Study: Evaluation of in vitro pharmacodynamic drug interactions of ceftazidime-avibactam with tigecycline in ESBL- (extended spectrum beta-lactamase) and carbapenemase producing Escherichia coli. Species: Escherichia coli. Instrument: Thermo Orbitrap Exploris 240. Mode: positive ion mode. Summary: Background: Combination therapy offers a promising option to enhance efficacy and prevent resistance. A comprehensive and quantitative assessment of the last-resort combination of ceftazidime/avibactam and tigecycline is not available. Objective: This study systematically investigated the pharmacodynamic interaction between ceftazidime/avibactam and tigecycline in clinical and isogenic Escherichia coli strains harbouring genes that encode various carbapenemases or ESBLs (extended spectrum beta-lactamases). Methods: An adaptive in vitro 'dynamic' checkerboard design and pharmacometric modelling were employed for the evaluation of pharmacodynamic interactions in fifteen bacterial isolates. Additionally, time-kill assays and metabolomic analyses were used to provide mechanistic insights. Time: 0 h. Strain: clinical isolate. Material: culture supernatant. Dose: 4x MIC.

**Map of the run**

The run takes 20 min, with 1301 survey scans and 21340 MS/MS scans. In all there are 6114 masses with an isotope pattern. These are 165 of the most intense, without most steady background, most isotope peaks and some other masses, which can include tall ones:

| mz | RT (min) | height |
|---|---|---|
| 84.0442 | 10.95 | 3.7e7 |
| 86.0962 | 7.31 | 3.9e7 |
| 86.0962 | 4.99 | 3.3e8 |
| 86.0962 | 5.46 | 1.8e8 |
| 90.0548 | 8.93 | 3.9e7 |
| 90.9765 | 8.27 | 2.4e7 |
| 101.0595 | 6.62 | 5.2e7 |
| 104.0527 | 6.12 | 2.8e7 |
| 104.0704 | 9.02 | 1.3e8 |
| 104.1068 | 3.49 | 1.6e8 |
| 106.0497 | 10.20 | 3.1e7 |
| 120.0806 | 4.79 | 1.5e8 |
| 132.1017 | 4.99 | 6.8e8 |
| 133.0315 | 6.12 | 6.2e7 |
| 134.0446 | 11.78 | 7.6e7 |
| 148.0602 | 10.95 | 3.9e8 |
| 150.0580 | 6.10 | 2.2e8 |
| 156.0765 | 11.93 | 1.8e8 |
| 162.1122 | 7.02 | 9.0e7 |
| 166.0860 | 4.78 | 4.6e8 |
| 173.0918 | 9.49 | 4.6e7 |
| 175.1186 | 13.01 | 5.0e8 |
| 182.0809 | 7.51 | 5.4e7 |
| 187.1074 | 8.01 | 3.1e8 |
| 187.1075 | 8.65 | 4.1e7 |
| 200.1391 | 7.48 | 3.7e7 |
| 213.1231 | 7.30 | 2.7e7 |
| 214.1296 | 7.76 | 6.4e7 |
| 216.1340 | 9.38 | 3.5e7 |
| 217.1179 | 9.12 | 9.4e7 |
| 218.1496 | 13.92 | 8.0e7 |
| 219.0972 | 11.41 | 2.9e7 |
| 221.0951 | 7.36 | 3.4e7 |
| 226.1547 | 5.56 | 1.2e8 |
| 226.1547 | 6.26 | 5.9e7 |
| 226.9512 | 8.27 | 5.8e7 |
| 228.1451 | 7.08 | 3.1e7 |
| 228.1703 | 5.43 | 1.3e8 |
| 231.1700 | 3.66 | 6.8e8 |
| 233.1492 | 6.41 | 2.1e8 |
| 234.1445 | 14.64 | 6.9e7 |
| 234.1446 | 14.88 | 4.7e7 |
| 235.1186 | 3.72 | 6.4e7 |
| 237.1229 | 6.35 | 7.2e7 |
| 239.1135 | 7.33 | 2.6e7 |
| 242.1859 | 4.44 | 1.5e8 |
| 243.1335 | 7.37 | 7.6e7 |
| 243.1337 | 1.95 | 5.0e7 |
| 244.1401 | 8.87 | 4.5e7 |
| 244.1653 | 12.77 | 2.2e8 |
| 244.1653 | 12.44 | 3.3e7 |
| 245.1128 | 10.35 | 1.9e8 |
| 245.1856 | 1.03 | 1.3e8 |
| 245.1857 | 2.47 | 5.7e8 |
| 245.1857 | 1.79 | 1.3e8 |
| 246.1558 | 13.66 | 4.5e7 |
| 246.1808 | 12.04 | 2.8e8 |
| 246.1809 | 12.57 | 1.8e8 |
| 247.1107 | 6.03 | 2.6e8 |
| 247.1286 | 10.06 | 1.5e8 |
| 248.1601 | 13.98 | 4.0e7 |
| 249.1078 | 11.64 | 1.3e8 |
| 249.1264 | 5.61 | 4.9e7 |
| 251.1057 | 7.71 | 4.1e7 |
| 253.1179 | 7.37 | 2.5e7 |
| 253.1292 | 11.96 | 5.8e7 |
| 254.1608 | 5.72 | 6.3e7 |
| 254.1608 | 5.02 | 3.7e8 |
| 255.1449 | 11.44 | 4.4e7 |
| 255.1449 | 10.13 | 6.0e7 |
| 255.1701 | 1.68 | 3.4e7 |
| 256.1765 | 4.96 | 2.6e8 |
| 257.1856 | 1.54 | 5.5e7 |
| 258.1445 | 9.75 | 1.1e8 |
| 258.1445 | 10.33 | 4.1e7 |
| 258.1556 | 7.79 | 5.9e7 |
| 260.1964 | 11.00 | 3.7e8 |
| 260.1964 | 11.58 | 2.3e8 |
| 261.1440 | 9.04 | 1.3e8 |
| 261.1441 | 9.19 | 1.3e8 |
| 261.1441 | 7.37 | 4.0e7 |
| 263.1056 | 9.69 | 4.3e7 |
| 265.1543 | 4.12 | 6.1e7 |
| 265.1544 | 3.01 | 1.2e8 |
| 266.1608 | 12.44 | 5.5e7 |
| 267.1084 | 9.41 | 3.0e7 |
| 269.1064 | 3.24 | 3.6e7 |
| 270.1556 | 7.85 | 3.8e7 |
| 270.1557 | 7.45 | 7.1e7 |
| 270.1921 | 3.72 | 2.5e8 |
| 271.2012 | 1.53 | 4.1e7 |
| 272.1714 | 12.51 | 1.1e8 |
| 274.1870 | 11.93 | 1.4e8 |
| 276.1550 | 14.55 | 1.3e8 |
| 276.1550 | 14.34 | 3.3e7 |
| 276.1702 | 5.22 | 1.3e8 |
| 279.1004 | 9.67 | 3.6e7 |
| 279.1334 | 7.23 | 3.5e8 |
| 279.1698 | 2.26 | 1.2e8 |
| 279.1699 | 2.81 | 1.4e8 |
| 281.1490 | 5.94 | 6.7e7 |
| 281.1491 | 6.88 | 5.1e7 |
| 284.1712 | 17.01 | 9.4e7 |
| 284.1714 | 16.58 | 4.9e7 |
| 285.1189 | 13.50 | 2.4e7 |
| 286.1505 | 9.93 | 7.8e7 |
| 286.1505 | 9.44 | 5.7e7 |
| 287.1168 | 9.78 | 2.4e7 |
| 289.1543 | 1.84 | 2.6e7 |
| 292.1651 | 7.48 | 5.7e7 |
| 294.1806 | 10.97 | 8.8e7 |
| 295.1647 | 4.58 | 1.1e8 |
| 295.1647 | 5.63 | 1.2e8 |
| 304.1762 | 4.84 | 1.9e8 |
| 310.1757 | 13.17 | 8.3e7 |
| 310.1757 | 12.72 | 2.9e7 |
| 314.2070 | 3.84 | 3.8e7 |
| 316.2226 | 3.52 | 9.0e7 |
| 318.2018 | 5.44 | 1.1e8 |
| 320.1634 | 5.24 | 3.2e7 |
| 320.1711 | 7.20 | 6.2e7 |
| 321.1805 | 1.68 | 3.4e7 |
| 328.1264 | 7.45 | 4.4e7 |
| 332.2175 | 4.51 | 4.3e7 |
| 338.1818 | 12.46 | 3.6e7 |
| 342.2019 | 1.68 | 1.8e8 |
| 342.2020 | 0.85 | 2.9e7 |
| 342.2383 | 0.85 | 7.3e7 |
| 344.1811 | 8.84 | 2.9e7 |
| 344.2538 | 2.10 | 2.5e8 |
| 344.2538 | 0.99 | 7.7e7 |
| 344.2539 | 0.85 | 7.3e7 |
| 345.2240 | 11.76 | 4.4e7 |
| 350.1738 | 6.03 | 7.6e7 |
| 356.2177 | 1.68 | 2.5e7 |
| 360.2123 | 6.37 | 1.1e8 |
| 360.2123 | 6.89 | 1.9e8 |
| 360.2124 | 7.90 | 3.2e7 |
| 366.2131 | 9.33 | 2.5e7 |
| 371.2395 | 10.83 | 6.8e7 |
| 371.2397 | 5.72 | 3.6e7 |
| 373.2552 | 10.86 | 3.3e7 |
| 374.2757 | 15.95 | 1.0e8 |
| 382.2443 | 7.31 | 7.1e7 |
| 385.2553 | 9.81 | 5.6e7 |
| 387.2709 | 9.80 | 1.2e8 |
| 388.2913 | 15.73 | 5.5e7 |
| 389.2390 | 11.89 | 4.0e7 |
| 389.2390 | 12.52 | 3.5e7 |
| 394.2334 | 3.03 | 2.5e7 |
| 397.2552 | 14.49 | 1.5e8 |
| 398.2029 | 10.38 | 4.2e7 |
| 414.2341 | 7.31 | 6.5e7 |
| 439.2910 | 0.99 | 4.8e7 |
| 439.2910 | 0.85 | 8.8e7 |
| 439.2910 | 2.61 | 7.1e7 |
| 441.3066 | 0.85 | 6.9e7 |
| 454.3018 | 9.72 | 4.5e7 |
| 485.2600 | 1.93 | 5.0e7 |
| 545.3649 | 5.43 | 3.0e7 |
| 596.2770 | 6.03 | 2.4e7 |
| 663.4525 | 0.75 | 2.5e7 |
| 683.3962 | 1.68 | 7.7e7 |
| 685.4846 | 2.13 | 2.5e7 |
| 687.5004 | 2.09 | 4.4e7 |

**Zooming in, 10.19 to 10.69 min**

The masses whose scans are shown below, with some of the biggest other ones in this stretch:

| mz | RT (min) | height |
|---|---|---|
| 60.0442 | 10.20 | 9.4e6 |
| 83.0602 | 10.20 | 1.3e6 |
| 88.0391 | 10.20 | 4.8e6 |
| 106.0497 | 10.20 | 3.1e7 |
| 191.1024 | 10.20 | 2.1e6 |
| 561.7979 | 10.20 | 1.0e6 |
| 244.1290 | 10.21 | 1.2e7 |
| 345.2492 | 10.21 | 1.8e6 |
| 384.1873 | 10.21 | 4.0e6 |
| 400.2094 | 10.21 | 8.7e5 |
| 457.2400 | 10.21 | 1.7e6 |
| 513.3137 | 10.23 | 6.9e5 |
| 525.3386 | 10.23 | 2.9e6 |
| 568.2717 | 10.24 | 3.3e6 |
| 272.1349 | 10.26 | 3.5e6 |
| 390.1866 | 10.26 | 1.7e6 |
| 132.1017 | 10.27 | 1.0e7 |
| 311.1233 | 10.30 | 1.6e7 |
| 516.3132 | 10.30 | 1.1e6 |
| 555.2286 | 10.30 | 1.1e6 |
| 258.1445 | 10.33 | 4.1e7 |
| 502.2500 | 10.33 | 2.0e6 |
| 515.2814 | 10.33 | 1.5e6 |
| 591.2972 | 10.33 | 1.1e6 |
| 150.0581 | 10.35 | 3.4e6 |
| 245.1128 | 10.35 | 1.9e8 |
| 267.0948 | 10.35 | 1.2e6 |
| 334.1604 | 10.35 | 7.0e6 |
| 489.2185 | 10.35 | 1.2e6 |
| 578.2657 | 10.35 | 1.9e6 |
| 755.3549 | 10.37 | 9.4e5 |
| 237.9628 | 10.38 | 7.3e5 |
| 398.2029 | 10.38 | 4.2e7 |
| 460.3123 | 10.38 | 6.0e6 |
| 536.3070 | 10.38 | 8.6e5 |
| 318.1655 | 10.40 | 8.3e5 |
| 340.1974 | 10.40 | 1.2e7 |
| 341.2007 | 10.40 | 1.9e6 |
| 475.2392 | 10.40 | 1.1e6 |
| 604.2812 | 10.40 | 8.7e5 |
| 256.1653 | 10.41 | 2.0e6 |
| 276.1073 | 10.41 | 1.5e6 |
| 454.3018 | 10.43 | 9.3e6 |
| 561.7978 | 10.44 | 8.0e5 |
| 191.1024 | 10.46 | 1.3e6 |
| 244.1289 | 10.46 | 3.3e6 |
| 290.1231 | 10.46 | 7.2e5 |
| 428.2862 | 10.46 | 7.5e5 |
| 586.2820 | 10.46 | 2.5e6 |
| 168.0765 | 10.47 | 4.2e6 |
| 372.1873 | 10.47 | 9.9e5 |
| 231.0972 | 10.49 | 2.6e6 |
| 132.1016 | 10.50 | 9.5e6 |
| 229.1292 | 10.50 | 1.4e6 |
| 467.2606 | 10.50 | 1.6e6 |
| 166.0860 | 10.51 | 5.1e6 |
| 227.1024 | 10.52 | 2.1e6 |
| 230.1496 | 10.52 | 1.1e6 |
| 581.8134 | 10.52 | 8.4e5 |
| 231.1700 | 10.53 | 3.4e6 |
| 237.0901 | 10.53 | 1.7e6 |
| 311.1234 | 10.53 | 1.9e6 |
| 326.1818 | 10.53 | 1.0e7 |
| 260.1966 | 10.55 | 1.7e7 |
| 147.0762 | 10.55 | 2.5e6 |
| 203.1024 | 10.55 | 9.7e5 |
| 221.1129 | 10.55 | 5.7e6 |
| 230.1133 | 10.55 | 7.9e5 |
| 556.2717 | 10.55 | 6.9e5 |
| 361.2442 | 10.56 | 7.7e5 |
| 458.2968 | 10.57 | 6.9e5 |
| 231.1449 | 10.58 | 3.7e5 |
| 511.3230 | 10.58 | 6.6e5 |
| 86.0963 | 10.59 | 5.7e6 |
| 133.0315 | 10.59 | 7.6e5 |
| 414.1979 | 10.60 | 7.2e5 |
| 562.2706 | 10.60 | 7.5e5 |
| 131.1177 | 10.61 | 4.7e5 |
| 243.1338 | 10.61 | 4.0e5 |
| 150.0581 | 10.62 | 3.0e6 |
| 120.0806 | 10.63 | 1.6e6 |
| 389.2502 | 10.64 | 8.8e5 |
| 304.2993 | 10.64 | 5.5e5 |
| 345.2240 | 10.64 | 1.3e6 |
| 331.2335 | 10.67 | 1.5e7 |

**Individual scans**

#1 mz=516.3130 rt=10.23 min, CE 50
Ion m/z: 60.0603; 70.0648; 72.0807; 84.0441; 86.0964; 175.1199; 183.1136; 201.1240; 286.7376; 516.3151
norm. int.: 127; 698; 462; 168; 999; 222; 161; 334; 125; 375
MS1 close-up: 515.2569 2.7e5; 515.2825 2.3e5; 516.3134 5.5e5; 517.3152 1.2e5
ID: Ion C22H42N7O7+, likely [M+H]+ of C22H41N7O7; structure open. Confidence 0.93.
Peak formulas, by exact mass: m/z 70.0648 C4H8N+ | m/z 72.0807 C4H10N+ | m/z 84.0441 C4H6NO+ | m/z 86.0964 C5H12N+ | m/z 201.1240 C9H17N2O3+ | m/z 516.3151 C22H42N7O7+ (precursor)

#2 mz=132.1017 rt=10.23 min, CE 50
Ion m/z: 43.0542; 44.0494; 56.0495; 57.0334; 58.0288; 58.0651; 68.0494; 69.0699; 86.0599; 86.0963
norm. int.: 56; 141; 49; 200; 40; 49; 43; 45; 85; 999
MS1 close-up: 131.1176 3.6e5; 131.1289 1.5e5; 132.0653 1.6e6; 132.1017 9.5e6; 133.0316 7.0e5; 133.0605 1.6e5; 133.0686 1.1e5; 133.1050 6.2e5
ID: Formula C6H13NO2, ion [M+H]+. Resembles Leucine (CC(C)CC(N)C(=O)O) but not peak for peak; possibly an isomer. The spectrum does not separate it from Norleucine (CCCCC(N)C(=O)O). Belongs to Carboxylic acids and derivatives.
Peak formulas, by exact mass: m/z 43.0542 C3H7+ (C3H7NO2 lost) | m/z 44.0494 C2H6N+ (C4H8O2 lost) | m/z 69.0699 C5H9+ (CH5NO2 lost) | m/z 86.0963 C5H12N+ (CH2O2 lost)

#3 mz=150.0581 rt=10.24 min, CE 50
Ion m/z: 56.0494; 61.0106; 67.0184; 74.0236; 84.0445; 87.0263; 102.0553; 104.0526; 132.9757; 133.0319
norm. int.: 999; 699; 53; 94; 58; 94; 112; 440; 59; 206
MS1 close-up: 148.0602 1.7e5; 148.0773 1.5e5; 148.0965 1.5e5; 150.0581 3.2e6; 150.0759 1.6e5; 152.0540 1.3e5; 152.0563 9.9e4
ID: C5H11NO2S, seen as [M+H]+. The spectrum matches Methionine, CSCCC(N)C(=O)O (MSI level 2).
Peak formulas, by exact mass: m/z 56.0494 C3H6N+ (C2H6O2S lost) | m/z 61.0106 C2H5S+ (C3H7NO2 lost) | m/z 74.0236 C2H4NO2+ (C3H8S lost) | m/z 84.0445 C4H6NO+ | m/z 87.0263 C4H7S+ (CH5NO2 lost) | m/z 102.0553 C4H8NO2+ (CH4S lost) | m/z 104.0526 C4H10NS+ (CH2O2 lost) | m/z 133.0319 C5H9O2S+ (NH3 lost)

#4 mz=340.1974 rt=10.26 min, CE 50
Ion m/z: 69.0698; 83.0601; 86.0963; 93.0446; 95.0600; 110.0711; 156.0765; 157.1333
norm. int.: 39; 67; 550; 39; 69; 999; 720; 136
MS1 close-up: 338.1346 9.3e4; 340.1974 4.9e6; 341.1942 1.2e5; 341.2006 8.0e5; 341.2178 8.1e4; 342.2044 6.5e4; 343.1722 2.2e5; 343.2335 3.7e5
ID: Ion C15H26N5O4+, likely [M+H]+ of C15H25N5O4; structure open. Confidence 1.00. Class: Polypeptides.
Peak formulas, by exact mass: m/z 83.0601 C4H7N2+ | m/z 86.0963 C5H12N+ | m/z 95.0600 C5H7N2+ | m/z 110.0711 C5H8N3+ | m/z 156.0765 C6H10N3O2+ (C9H16N2O2 lost) | m/z 157.1333 C8H17N2O+ (C7H9N3O3 lost)
Chance of each structure for C15H25N5O4 [M+H]+: CCC(C)C(NC(=O)C(C)N)C(=O)NC(Cc1cnc[nH]1)C(=O)O: 0.46 | CC(C)CC(NC(=O)C(C)N)C(=O)NC(Cc1cnc[nH]1)C(=O)O: 0.05 | other: 0.49

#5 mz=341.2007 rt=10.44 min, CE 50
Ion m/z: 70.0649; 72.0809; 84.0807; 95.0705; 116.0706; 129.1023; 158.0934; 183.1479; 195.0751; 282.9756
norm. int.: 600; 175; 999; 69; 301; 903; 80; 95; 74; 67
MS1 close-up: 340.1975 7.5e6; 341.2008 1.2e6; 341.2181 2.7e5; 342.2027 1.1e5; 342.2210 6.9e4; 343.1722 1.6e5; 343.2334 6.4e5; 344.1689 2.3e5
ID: [M+H]+ of C15H25N5O4; a weak lead is CC(C)CC(N)C(=O)NC(C)C(=O)NC(Cc1cnc[nH]1)C(=O)O or something close to it. What was isolated is the M+1 isotope of that ion. Confidence 0.50.

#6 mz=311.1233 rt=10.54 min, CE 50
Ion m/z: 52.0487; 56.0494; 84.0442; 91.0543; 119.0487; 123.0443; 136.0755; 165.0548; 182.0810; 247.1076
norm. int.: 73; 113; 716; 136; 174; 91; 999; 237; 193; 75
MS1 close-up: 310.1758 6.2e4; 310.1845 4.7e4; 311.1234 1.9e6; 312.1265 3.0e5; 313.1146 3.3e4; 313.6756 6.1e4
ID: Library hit: alpha-Glutamyl-Tyrosine; C14H18N2O6; [M+H]+; OC(=NC(Cc1ccc(O)cc1)C(=O)O)C(N)CCC(=O)O. Belongs to Organic acids and derivatives > Carboxylic acids and derivatives.
Peak formulas, by exact mass: m/z 56.0494 C3H6N+ | m/z 84.0442 C4H6NO+ | m/z 119.0487 C8H7O+ (C6H12N2O5 lost) | m/z 123.0443 C7H7O2+ (C7H12N2O4 lost) | m/z 136.0755 C8H10NO+ tyrosine immonium | m/z 165.0548 C9H9O3+ (piece *C(Cc1ccc(O)cc1)C(=O)O) | m/z 182.0810 C9H12NO3+ (C5H7NO3 lost)

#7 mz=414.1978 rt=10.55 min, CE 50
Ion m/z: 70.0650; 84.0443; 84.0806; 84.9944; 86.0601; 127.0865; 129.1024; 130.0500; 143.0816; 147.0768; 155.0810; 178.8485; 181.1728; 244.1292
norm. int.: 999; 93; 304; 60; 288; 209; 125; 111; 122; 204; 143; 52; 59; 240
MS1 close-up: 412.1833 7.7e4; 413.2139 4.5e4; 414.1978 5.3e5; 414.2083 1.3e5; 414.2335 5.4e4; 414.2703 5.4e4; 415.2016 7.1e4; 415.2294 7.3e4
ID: Ion C17H28N5O7+, likely [M+H]+ of C17H27N5O7; structure open. Confidence 0.99. Class: Polypeptides.
Peak formulas, by exact mass: m/z 70.0650 C4H8N+ | m/z 84.0443 C4H6NO+ | m/z 84.0806 C5H10N+ | m/z 86.0601 C4H8NO+ | m/z 127.0865 C6H11N2O+ | m/z 129.1024 C6H13N2O+ | m/z 130.0500 C5H8NO3+ | m/z 143.0816 C6H11N2O2+ | m/z 147.0768 C5H11N2O3+ | m/z 155.0810 C7H11N2O2+ | m/z 244.1292 C10H18N3O4+ (C7H10N2O3 lost)

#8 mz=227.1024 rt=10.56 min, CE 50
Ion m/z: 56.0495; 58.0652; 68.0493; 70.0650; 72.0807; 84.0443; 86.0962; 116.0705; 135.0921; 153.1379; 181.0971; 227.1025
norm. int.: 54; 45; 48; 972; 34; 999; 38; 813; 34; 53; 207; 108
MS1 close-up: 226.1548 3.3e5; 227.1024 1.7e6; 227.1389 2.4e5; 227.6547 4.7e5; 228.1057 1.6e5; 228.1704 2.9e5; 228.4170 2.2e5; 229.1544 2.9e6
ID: Level 2: PyroGlu-Pro | C10H14N2O4 | [M+H]+ | O=C1CCC(C(=O)N2CCCC2C(=O)O)N1. (Organic acids and derivatives > Carboxylic acids and derivatives).
Peak formulas, by exact mass: m/z 56.0495 C3H6N+ (C7H9NO4 lost) | m/z 70.0650 C4H8N+ pyrrolinium (proline/pyrrolidine immonium) | m/z 84.0443 C4H6NO+ (piece *C1CCC(=O)N1) | m/z 116.0705 C5H10NO2+ (C5H5NO2 lost) | m/z 135.0921 C8H11N2+ (C2H4O4 lost) | m/z 181.0971 C9H13N2O2+ (CH2O2 lost) | m/z 227.1025 C10H15N2O4+ (precursor)

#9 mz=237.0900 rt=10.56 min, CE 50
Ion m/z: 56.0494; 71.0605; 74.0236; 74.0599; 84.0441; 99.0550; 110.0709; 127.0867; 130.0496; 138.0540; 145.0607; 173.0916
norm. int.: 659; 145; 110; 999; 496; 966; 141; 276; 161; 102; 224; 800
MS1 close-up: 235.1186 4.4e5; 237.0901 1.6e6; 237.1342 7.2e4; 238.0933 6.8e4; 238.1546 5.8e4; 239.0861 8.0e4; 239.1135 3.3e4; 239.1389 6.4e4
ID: Ion C8H17N2O4S+, likely [M+H]+ of C8H16N2O4S; structure open. Confidence 0.93. Class: Carboxylic acids and derivatives.
Peak formulas, by exact mass: m/z 56.0494 C3H6N+ (C5H11NO4S lost) | m/z 71.0605 C3H7N2+ (C5H10O4S lost) | m/z 74.0236 C2H4NO2+ (C6H13NO2S lost) | m/z 74.0599 C3H8NO+ (C5H9NO3S lost) | m/z 84.0441 C4H6NO+ (C4H11NO3S lost) | m/z 99.0550 C4H7N2O+ (C4H10O3S lost) | m/z 127.0867 C6H11N2O+ (C2H6O3S lost) | m/z 130.0496 C5H8NO3+ (C3H9NOS lost) | m/z 138.0540 C7H8NO2+ | m/z 145.0607 C5H9N2O3+ (C3H8OS lost) | m/z 173.0916 C7H13N2O3+ (CH4OS lost)
Chance of each structure for C8H16N2O4S [M+H]+: 2-(2-aminopropanoylamino)-4-methylsulfinylbutanoic acid, CC(N)C(=O)NC(CCS(C)=O)C(=O)O: 0.17 | CC(NC(=O)C(N)CCS(C)=O)C(=O)O (in silico): 0.05 | other: 0.78

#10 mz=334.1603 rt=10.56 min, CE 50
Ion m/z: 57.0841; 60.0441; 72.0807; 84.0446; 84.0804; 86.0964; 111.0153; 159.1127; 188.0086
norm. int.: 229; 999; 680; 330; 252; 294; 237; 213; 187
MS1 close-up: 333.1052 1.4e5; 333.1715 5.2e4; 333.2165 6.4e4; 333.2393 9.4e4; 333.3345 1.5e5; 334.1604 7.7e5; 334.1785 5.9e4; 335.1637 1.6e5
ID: Ion C13H24N3O7+, likely [M+H]+ of C13H23N3O7; structure open. Confidence 0.92.
Peak formulas, by exact mass: m/z 60.0441 C2H6NO+ | m/z 72.0807 C4H10N+ | m/z 84.0446 C4H6NO+ | m/z 84.0804 C5H10N+ | m/z 86.0964 C5H12N+ | m/z 159.1127 C7H15N2O2+ (C6H9NO5 lost)
Chance of each structure for C13H23N3O7 [M+H]+: Ser-Glu-Val, CC(C)C(NC(=O)C(CCC(=O)O)NC(=O)C(N)CO)C(=O)O: 0.53 | Ser-Val-Glu, CC(C)C(NC(=O)C(N)CO)C(=O)NC(CCC(=O)O)C(=O)O: 0.05 | other: 0.42

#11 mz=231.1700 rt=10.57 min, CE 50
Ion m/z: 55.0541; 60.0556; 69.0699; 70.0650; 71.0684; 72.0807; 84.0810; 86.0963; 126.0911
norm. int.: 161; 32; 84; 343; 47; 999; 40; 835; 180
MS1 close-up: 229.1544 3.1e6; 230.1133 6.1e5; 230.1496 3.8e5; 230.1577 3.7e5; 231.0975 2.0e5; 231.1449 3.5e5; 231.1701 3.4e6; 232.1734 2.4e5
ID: Ion C11H23N2O3+, likely [M+H]+ of C11H22N2O3; structure open. Confidence 0.99.
Peak formulas, by exact mass: m/z 55.0541 C4H7+ (C7H16N2O3 lost) | m/z 69.0699 C5H9+ (C6H14N2O3 lost) | m/z 70.0650 C4H8N+ (C7H15NO3 lost) | m/z 72.0807 C4H10N+ (C7H13NO3 lost) | m/z 84.0810 C5H10N+ (C6H13NO3 lost) | m/z 86.0963 C5H12N+ (C6H11NO3 lost) | m/z 126.0911 C7H12NO+ (C4H11NO2 lost)

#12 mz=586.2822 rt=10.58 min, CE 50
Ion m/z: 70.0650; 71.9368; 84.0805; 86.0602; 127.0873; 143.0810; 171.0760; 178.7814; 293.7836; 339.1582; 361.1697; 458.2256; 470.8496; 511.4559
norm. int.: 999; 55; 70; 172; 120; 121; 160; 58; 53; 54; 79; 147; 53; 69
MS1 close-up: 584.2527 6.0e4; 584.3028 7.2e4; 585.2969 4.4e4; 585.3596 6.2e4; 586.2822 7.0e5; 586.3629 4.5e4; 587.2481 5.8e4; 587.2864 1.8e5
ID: Ion C24H40N7O10+, likely [M+H]+ of C24H39N7O10; structure open. Confidence 0.95. Class: Polypeptides.
Peak formulas, by exact mass: m/z 70.0650 C4H8N+ | m/z 84.0805 C5H10N+ | m/z 86.0602 C4H8NO+ | m/z 127.0873 C6H11N2O+ | m/z 143.0810 C6H11N2O2+ | m/z 171.0760 C7H11N2O3+

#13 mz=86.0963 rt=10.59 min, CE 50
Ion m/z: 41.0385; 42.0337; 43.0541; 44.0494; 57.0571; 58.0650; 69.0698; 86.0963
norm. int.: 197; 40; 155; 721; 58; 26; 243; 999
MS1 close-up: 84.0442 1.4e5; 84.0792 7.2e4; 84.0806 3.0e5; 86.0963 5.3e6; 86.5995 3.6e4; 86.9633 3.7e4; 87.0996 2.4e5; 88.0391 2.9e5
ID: Ion formula C5H12N+; adduct and structure open. Confidence 1.00.
Peak formulas, by exact mass: m/z 41.0385 C3H5+ (C2H7N lost) | m/z 42.0337 C2H4N+ (C3H8 lost) | m/z 43.0541 C3H7+ (C2H5N lost) | m/z 44.0494 C2H6N+ (C3H6 lost) | m/z 69.0698 C5H9+ (NH3 lost) | m/z 86.0963 C5H12N+ (precursor)

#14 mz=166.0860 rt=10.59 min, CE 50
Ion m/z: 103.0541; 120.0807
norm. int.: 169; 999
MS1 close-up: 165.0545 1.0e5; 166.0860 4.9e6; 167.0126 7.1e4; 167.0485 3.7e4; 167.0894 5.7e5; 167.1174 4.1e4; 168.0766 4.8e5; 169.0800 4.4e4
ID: C9H11NO2, seen as [M+H]+. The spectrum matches Phenylalanine, NC(Cc1ccccc1)C(=O)O (MSI level 2).
Peak formulas, by exact mass: m/z 103.0541 C8H7+ (CH5NO2 lost) | m/z 120.0807 C8H10N+ (CH2O2 lost)

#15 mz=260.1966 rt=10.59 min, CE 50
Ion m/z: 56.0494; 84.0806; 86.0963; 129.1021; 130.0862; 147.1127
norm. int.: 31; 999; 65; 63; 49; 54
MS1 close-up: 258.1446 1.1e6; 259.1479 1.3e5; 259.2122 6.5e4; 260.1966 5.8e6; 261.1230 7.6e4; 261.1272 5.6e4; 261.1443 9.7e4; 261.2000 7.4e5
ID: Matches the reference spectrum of H-Lys-Leu-OH. Formula C12H25N3O3, ion [M+H]+, structure CC(C)CC(NC(=O)C(N)CCCCN)C(=O)O. Isomers are not excluded.
Peak formulas, by exact mass: m/z 56.0494 C3H6N+ | m/z 84.0806 C5H10N+ (C7H16N2O3 lost) | m/z 86.0963 C5H12N+ (C7H14N2O3 lost) | m/z 129.1021 C6H13N2O+ (C6H13NO2 lost) | m/z 130.0862 C6H12NO2+ (C6H14N2O lost) | m/z 147.1127 C6H15N2O2+ (C6H11NO lost)

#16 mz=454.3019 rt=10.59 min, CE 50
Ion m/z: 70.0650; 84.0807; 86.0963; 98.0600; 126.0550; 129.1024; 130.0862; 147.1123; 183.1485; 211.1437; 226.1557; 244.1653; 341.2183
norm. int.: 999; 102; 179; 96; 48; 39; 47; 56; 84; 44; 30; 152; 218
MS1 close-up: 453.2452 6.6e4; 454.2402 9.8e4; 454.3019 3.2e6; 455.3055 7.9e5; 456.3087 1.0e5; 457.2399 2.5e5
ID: Ion C22H40N5O5+, likely [M+H]+ of C22H39N5O5; structure open. Confidence 1.00. Class: Polypeptides.
Peak formulas, by exact mass: m/z 70.0650 C4H8N+ | m/z 84.0807 C5H10N+ | m/z 86.0963 C5H12N+ | m/z 98.0600 C5H8NO+ | m/z 126.0550 C6H8NO2+ | m/z 130.0862 C6H12NO2+ | m/z 147.1123 C6H15N2O2+ | m/z 183.1485 C10H19N2O+ | m/z 211.1437 C11H19N2O2+ | m/z 244.1653 C11H22N3O3+ | m/z 341.2183 C16H29N4O4+ (C6H11NO lost)
Chance of each structure for C22H39N5O5 [M+H]+: CCC(C)C(N)C(=O)N1CCCC1C(=O)N1CCCC1C(=O)NC(CCCCN)C(=O)O (in silico): 0.20 | other: 0.80

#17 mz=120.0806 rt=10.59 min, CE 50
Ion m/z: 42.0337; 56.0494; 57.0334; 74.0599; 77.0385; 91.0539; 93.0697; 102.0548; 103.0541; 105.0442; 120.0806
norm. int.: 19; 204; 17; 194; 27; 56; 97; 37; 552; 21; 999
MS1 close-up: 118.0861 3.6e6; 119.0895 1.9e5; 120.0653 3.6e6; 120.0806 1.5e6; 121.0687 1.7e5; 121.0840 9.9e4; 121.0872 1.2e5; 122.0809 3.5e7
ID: Ion formula C8H10N+; adduct and structure open. Possibly formed in the source. Confidence 1.00.
Peak formulas, by exact mass: m/z 56.0494 C3H6N+ (C5H4 lost) | m/z 77.0385 C6H5+ (C2H5N lost) | m/z 91.0539 C7H7+ (CH3N lost) | m/z 93.0697 C7H9+ (HCN lost) | m/z 103.0541 C8H7+ (NH3 lost) | m/z 120.0806 C8H10N+ (precursor)

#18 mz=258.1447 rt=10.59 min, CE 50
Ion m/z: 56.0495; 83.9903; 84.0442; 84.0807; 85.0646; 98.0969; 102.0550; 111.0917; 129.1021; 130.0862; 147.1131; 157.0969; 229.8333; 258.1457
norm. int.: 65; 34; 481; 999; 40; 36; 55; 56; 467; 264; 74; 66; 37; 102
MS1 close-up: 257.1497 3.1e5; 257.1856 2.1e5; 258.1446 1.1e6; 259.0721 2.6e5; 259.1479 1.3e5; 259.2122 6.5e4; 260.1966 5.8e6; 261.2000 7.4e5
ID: Ion formula C11H20N3O4+; adduct and structure open. Confidence 1.00.
Peak formulas, by exact mass: m/z 56.0495 C3H6N+ | m/z 84.0442 C4H6NO+ (C7H14N2O3 lost) | m/z 84.0807 C5H10N+ (C6H10N2O4 lost) | m/z 85.0646 C5H9O+ (C6H11N3O3 lost) | m/z 102.0550 C4H8NO2+ (C7H12N2O2 lost) | m/z 111.0917 C6H11N2+ (C5H9NO4 lost) | m/z 129.1021 C6H13N2O+ (C5H7NO3 lost) | m/z 130.0862 C6H12NO2+ (C5H8N2O2 lost) | m/z 147.1131 C6H15N2O2+ (C5H5NO2 lost) | m/z 157.0969 C7H13N2O2+ (C4H7NO2 lost) | m/z 258.1457 C11H20N3O4+ (precursor)

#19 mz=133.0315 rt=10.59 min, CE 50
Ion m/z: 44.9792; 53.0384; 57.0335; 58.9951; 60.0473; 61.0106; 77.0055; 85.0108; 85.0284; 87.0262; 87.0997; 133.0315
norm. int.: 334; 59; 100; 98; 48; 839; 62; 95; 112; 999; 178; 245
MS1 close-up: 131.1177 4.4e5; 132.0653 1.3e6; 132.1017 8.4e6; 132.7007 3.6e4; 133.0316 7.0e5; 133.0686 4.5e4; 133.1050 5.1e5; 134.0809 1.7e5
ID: Ion formula C5H9O2S+; adduct and structure open. Confidence 1.00.
Peak formulas, by exact mass: m/z 44.9792 CHS+ (C4H8O2 lost) | m/z 53.0384 C4H5+ (CH4O2S lost) | m/z 57.0335 C3H5O+ (C2H4OS lost) | m/z 58.9951 C2H3S+ (C3H6O2 lost) | m/z 61.0106 C2H5S+ (C3H4O2 lost) | m/z 77.0055 C2H5OS+ (C3H4O lost) | m/z 85.0108 C4H5S+ (CH4O2 lost) | m/z 85.0284 C4H5O2+ (CH4S lost) | m/z 87.0262 C4H7S+ (CH2O2 lost) | m/z 133.0315 C5H9O2S+ (precursor)

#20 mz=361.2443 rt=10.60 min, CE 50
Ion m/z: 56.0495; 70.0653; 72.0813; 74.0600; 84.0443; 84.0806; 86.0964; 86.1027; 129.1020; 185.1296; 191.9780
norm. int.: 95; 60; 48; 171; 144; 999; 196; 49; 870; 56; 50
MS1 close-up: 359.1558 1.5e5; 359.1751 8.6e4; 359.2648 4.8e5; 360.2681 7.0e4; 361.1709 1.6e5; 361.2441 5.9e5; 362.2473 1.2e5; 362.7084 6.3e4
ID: Ion C16H33N4O5+, likely [M+H]+ of C16H32N4O5; structure open. Confidence 0.99. Class: Polypeptides.
Peak formulas, by exact mass: m/z 56.0495 C3H6N+ | m/z 70.0653 C4H8N+ | m/z 72.0813 C4H10N+ | m/z 74.0600 C3H8NO+ | m/z 84.0443 C4H6NO+ | m/z 84.0806 C5H10N+ | m/z 86.0964 C5H12N+ | m/z 129.1020 C6H13N2O+
Chance of each structure for C16H32N4O5 [M+H]+: Thr-Lys-Leu, CC(C)CC(NC(=O)C(CCCCN)NC(=O)C(N)C(C)O)C(=O)O: 0.27 | Thr-Lys-Ile, CCC(C)C(NC(=O)C(CCCCN)NC(=O)C(N)C(C)O)C(=O)O: 0.05 | other: 0.68

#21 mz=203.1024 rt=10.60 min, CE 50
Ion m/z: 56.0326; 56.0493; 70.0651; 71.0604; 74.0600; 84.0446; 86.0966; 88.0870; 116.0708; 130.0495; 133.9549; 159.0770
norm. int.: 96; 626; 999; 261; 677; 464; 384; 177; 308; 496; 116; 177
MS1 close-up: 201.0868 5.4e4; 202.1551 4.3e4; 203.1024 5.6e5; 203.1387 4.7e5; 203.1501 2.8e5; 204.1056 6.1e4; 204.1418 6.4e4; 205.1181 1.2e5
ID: Ion formula C8H15N2O4+; adduct and structure open. Confidence 1.00. Class: Carboxylic acids and derivatives.
Peak formulas, by exact mass: m/z 56.0493 C3H6N+ (C5H9NO4 lost) | m/z 70.0651 C4H8N+ (C4H7NO4 lost) | m/z 71.0604 C3H7N2+ (C5H8O4 lost) | m/z 74.0600 C3H8NO+ (C5H7NO3 lost) | m/z 84.0446 C4H6NO+ (C4H9NO3 lost) | m/z 86.0966 C5H12N+ (C3H3NO4 lost) | m/z 116.0708 C5H10NO2+ (C3H5NO2 lost) | m/z 130.0495 C5H8NO3+ (C3H7NO lost) | m/z 159.0770 C6H11N2O3+ (C2H4O lost)

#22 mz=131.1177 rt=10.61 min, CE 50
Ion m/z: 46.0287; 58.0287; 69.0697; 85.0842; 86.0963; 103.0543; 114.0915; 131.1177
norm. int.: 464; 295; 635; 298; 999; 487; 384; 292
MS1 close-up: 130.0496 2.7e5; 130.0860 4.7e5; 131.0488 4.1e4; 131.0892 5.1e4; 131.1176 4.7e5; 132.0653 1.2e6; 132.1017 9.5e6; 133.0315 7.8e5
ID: Ion C6H15N2O+, likely [M+H]+ of C6H14N2O; structure open. Confidence 0.97. Class: Carboxylic acids and derivatives.
Peak formulas, by exact mass: m/z 46.0287 CH4NO+ (C5H11N lost) | m/z 58.0287 C2H4NO+ (C4H11N lost) | m/z 69.0697 C5H9+ (CH6N2O lost) | m/z 86.0963 C5H12N+ (CH3NO lost) | m/z 114.0915 C6H12NO+ (NH3 lost) | m/z 131.1177 C6H15N2O+ (precursor)
Chance of each structure for C6H14N2O [M+H]+: N-(5-aminopentyl)formamide, NCCCCCNC=O: 0.45 | other: 0.55

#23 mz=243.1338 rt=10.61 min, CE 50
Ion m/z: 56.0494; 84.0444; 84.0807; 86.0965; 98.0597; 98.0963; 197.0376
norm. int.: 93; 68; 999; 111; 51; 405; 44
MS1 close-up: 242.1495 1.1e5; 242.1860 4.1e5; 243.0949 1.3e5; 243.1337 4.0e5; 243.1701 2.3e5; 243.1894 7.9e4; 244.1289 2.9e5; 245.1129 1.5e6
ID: Ion formula C11H19N2O4+; adduct and structure open. Confidence 0.97.
Peak formulas, by exact mass: m/z 56.0494 C3H6N+ (C8H13NO4 lost) | m/z 84.0444 C4H6NO+ (C7H13NO3 lost) | m/z 84.0807 C5H10N+ (C6H9NO4 lost) | m/z 86.0965 C5H12N+ (C6H7NO4 lost) | m/z 98.0597 C5H8NO+ (C6H11NO3 lost) | m/z 98.0963 C6H12N+ (C5H7NO4 lost)

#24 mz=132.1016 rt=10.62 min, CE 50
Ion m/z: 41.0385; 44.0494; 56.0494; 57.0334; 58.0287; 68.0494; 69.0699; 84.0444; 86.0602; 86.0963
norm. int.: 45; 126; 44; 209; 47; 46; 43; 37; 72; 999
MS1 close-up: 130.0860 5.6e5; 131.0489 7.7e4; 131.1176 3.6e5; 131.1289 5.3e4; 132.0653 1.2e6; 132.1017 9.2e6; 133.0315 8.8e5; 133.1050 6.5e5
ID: [M+H]+ of C6H13NO2. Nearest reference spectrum Leucine, CC(C)CC(N)C(=O)O; the fit is partial, so an isomer is as likely. The spectrum does not separate it from Norleucine (CCCCC(N)C(=O)O).
Peak formulas, by exact mass: m/z 41.0385 C3H5+ (C3H9NO2 lost) | m/z 44.0494 C2H6N+ (C4H8O2 lost) | m/z 69.0699 C5H9+ (CH5NO2 lost) | m/z 86.0963 C5H12N+ (CH2O2 lost)

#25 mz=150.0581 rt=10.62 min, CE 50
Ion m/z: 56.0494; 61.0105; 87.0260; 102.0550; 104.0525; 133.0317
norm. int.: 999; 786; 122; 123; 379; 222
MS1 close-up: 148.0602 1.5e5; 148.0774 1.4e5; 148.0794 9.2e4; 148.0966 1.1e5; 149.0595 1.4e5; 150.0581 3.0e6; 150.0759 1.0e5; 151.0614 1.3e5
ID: Neutral formula C5H11NO2S ([M+H]+); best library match Methionine, SMILES CSCCC(N)C(=O)O.
Peak formulas, by exact mass: m/z 56.0494 C3H6N+ (C2H6O2S lost) | m/z 61.0105 C2H5S+ (C3H7NO2 lost) | m/z 87.0260 C4H7S+ (CH5NO2 lost) | m/z 102.0550 C4H8NO2+ (CH4S lost) | m/z 104.0525 C4H10NS+ (CH2O2 lost) | m/z 133.0317 C5H9O2S+ (NH3 lost)

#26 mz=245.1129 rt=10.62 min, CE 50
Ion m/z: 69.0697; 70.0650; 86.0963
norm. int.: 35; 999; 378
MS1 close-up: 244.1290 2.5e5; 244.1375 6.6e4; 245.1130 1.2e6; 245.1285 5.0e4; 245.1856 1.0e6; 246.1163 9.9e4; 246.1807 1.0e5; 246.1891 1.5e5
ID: Ion formula C10H17N2O5+; adduct and structure open. Confidence 1.00. Class: Carboxylic acids and derivatives.
Peak formulas, by exact mass: m/z 70.0650 C4H8N+ (C6H9NO5 lost) | m/z 86.0963 C5H12N+ (C5H5NO5 lost)

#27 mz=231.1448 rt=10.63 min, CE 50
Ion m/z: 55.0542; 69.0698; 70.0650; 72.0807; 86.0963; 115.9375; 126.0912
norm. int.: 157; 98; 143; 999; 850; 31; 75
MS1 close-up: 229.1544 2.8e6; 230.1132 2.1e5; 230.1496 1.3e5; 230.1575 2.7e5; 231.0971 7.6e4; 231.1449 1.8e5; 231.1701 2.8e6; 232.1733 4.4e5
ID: Tentative composition C9H19N4O3+. Confidence 0.83. The spectrum may be mixed.
Peak formulas, by exact mass: m/z 55.0542 C4H7+ (C5H12N4O3 lost) | m/z 69.0698 C5H9+ (C4H10N4O3 lost) | m/z 70.0650 C4H8N+ (C5H11N3O3 lost) | m/z 72.0807 C4H10N+ (C5H9N3O3 lost) | m/z 86.0963 C5H12N+ (C4H7N3O3 lost) | m/z 126.0912 C7H12NO+ (C2H7N3O2 lost)

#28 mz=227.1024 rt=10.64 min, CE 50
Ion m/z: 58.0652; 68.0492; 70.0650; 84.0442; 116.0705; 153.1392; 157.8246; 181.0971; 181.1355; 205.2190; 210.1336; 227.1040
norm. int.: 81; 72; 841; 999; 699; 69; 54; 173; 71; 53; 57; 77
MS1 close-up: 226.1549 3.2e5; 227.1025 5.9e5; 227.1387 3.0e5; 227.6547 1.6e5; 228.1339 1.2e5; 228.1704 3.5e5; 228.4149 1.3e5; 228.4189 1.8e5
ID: [M+H]+ of PyroGlu-Pro (C10H14N2O4); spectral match. O=C1CCC(C(=O)N2CCCC2C(=O)O)N1.
Peak formulas, by exact mass: m/z 70.0650 C4H8N+ pyrrolinium (proline/pyrrolidine immonium) | m/z 84.0442 C4H6NO+ (piece *C1CCC(=O)N1) | m/z 116.0705 C5H10NO2+ (C5H5NO2 lost) | m/z 181.0971 C9H13N2O2+ (CH2O2 lost) | m/z 227.1040 C10H15N2O4+ (precursor)

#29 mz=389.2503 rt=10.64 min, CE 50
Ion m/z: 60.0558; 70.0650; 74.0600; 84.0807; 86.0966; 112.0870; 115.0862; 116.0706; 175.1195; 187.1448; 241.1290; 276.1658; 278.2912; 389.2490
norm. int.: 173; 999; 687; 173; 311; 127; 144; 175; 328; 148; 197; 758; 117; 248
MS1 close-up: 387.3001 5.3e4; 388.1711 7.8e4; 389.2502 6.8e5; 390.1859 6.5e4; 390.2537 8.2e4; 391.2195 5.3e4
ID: Ion formula C16H33N6O5+; adduct and structure open. Confidence 0.99.
Peak formulas, by exact mass: m/z 70.0650 C4H8N+ | m/z 74.0600 C3H8NO+ | m/z 84.0807 C5H10N+ | m/z 86.0966 C5H12N+ | m/z 112.0870 C5H10N3+ | m/z 115.0862 C5H11N2O+ | m/z 116.0706 C5H10NO2+ | m/z 175.1195 C6H15N4O2+ | m/z 187.1448 C9H19N2O2+ | m/z 241.1290 C10H17N4O3+ (C6H16N2O2 lost) | m/z 276.1658 C10H22N5O4+ (C6H11NO lost) | m/z 389.2490 C16H33N6O5+ (precursor)

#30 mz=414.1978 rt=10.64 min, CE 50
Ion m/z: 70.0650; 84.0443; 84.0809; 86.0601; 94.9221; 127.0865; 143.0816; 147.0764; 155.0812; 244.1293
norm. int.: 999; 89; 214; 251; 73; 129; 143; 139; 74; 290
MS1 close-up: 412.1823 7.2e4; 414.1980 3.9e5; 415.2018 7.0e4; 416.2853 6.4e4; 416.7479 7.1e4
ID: Ion C17H28N5O7+, likely [M+H]+ of C17H27N5O7; structure open. Confidence 1.00.
Peak formulas, by exact mass: m/z 70.0650 C4H8N+ | m/z 84.0443 C4H6NO+ | m/z 84.0809 C5H10N+ | m/z 86.0601 C4H8NO+ | m/z 127.0865 C6H11N2O+ | m/z 143.0816 C6H11N2O2+ | m/z 147.0764 C5H11N2O3+ | m/z 155.0812 C7H11N2O2+ | m/z 244.1293 C10H18N3O4+ (C7H10N2O3 lost)

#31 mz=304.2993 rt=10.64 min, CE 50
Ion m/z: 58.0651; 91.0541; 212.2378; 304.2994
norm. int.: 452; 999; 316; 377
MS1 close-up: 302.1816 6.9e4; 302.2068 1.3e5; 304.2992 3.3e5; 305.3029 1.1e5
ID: [M]+ of C21H38N: Benzododecinium, CCCCCCCCCCCC[N+](C)(C)Cc1ccccc1, or an isomer much like it. Confidence 0.97.
Peak formulas, by exact mass: m/z 58.0651 C3H8N+ | m/z 91.0541 C7H7+ | m/z 212.2378 C14H30N+ (C7H8 lost) | m/z 304.2994 C21H38N+ (precursor)

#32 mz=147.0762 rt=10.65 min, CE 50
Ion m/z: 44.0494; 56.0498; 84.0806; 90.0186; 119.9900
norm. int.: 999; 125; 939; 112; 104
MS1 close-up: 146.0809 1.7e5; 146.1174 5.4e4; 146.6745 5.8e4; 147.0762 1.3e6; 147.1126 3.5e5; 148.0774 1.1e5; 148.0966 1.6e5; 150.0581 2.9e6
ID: Ion C5H11N2O3+, likely [M+H]+ of C5H10N2O3; structure open. Confidence 0.83.
Peak formulas, by exact mass: m/z 44.0494 C2H6N+ (C3H5NO3 lost) | m/z 56.0498 C3H6N+ (C2H5NO3 lost) | m/z 90.0186 C2H4NO3+ (C3H7N lost)

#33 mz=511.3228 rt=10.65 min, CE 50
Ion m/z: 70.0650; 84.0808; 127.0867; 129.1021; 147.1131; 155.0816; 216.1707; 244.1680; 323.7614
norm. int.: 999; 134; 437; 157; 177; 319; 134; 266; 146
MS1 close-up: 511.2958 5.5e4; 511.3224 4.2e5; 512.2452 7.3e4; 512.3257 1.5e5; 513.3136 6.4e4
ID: Ion C24H43N6O6+, likely [M+H]+ of C24H42N6O6; structure open. Confidence 0.99.
Peak formulas, by exact mass: m/z 70.0650 C4H8N+ | m/z 84.0808 C5H10N+ | m/z 127.0867 C6H11N2O+ | m/z 129.1021 C6H13N2O+ | m/z 147.1131 C6H15N2O2+ | m/z 155.0816 C7H11N2O2+ | m/z 216.1707 C10H22N3O2+ | m/z 244.1680 C14H20N4+•
Chance of each structure for C24H42N6O6 [M+H]+: CC(C)CC(NC(=O)C1CCCN1C(=O)CN)C(=O)N1CCCC1C(=O)NC(CCCCN)C(=O)O (in silico): 0.13 | CCC(C)C(NC(=O)C1CCCN1C(=O)CN)C(=O)N1CCCC1C(=O)NC(CCCCN)C(=O)O (in silico): 0.05 | other: 0.82

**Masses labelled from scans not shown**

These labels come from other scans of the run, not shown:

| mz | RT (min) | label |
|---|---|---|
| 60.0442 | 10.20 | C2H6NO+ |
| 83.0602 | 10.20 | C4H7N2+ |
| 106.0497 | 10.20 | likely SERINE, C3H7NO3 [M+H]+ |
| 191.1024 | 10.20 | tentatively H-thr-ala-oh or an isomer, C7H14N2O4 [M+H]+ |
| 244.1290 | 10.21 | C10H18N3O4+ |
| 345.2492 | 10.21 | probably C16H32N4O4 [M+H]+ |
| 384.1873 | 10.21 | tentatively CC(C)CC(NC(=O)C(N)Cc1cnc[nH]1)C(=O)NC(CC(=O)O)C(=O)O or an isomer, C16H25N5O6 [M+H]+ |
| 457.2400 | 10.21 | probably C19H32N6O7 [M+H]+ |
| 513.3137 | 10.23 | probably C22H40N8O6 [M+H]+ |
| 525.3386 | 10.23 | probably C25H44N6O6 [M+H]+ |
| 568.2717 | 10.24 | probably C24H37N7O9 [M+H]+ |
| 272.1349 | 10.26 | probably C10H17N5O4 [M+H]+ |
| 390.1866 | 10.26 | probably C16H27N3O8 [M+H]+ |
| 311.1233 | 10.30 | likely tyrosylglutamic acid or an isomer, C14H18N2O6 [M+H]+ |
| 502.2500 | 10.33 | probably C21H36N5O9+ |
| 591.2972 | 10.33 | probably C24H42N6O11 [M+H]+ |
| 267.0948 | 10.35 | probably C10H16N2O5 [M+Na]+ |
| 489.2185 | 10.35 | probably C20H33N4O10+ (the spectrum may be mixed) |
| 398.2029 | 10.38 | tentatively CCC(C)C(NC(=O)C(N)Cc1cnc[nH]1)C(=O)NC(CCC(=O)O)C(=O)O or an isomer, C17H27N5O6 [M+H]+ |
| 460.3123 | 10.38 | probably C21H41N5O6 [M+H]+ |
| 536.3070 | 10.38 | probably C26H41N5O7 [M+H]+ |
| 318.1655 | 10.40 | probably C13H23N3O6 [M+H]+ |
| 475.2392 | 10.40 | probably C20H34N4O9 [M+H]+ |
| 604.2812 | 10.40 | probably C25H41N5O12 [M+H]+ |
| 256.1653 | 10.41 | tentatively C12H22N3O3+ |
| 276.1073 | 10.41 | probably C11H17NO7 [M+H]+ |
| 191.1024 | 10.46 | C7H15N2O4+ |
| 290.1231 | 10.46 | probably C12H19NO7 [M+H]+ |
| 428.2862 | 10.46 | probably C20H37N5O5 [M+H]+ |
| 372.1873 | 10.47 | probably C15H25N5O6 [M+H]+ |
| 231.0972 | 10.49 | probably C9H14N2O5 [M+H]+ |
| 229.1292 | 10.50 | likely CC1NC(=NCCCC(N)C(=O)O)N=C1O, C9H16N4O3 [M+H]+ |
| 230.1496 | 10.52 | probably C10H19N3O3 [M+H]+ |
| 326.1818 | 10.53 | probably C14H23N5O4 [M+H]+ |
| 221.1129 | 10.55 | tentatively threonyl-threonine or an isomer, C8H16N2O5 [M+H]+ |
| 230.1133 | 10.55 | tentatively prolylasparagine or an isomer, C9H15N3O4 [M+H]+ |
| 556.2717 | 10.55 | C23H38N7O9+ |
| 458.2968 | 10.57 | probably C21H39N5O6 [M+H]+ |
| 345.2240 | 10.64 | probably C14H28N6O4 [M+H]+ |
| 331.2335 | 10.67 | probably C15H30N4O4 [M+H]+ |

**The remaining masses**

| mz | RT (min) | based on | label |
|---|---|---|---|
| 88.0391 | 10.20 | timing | probably [M+H-H2O]+ of the molecule that gives 106.0497 (likely SERINE) |
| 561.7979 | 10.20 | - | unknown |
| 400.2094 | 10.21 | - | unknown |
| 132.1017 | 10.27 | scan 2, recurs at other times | tentatively Leucine or an isomer, C6H13NO2 [M+H]+ (perhaps background, or a peak's tail) |
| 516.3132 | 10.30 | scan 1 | probably C22H41N7O7 [M+H]+ |
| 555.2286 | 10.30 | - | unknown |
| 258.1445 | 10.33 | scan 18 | C11H20N3O4+ |
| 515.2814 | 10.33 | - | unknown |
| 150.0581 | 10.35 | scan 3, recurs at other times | putatively Methionine, C5H11NO2S [M+H]+ (perhaps background, or a peak's tail) |
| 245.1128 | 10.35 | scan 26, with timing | probably [M+H]+ of the molecule that gives 267.0948 (C10H16N2O5) |
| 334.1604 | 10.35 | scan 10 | probably C13H23N3O7 [M+H]+ |
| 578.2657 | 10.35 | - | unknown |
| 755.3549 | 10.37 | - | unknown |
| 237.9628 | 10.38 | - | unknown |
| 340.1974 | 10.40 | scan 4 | probably C15H25N5O4 [M+H]+ |
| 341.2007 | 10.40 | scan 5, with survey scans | probably an isotope peak of 340.1974 |
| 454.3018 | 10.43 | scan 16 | probably C22H39N5O5 [M+H]+ |
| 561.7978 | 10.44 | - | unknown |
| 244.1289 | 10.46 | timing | probably [M+NH4]+ of the molecule that gives 227.1024 (putatively PyroGlu-Pro) |
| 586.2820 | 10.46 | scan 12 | probably C24H39N7O10 [M+H]+ |
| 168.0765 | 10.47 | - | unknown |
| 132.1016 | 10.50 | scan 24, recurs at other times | tentatively Leucine or an isomer, C6H13NO2 [M+H]+ (perhaps background, or a peak's tail) |
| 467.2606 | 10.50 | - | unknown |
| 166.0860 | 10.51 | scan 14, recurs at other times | putatively Phenylalanine, C9H11NO2 [M+H]+ (perhaps background, or a peak's tail) |
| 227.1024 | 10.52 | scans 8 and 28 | putatively PyroGlu-Pro, C10H14N2O4 [M+H]+ |
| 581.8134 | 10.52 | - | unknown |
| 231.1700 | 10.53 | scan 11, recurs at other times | probably C11H22N2O3 [M+H]+ (perhaps background, or a peak's tail) |
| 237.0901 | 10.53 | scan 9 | probably C8H16N2O4S [M+H]+ |
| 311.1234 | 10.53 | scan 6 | putatively alpha-Glutamyl-Tyrosine, C14H18N2O6 [M+H]+ |
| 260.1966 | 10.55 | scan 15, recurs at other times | putatively H-Lys-Leu-OH or an isomer, C12H25N3O3 [M+H]+ (perhaps background, or a peak's tail) |
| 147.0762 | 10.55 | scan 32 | probably C5H10N2O3 [M+H]+ |
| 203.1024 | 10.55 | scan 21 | C8H15N2O4+ |
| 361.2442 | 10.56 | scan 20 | probably C16H32N4O5 [M+H]+ |
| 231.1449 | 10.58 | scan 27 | tentatively C9H19N4O3+ (the spectrum may be mixed) |
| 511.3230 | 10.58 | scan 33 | probably C24H42N6O6 [M+H]+ |
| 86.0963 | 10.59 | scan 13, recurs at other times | C5H12N+ (perhaps background, or a peak's tail) |
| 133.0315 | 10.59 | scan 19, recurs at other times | C5H9O2S+ (perhaps background, or a peak's tail) |
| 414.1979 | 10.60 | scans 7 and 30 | probably C17H27N5O7 [M+H]+ |
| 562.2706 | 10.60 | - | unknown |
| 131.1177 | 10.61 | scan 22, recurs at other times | probably C6H14N2O [M+H]+ (perhaps background, or a peak's tail) |
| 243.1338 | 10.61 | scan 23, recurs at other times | C11H19N2O4+ (perhaps background, or a peak's tail) |
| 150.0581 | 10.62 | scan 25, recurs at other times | putatively Methionine, C5H11NO2S [M+H]+ (perhaps background, or a peak's tail) |
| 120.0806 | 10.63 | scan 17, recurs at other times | C8H10N+ (perhaps background, or a peak's tail) |
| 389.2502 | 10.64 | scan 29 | C16H33N6O5+ |
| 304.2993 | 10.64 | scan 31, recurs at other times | Benzododecinium or an isomer, C21H38N [M]+, usually a lab contaminant (perhaps background, or a peak's tail) |

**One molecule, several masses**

- At 10.20 min, 2 masses probably come from one molecule, likely SERINE (C3H7NO3): 106.0497 [M+H]+ and 88.0391 [M+H-H2O]+.
- At 10.35 min, 2 masses probably come from one molecule, C10H16N2O5: 267.0948 [M+Na]+ and 245.1128 [M+H]+.
- At 10.52 min, 2 masses probably come from one molecule, putatively PyroGlu-Pro (C10H14N2O4): 227.1024 [M+H]+ and 244.1289 [M+NH4]+.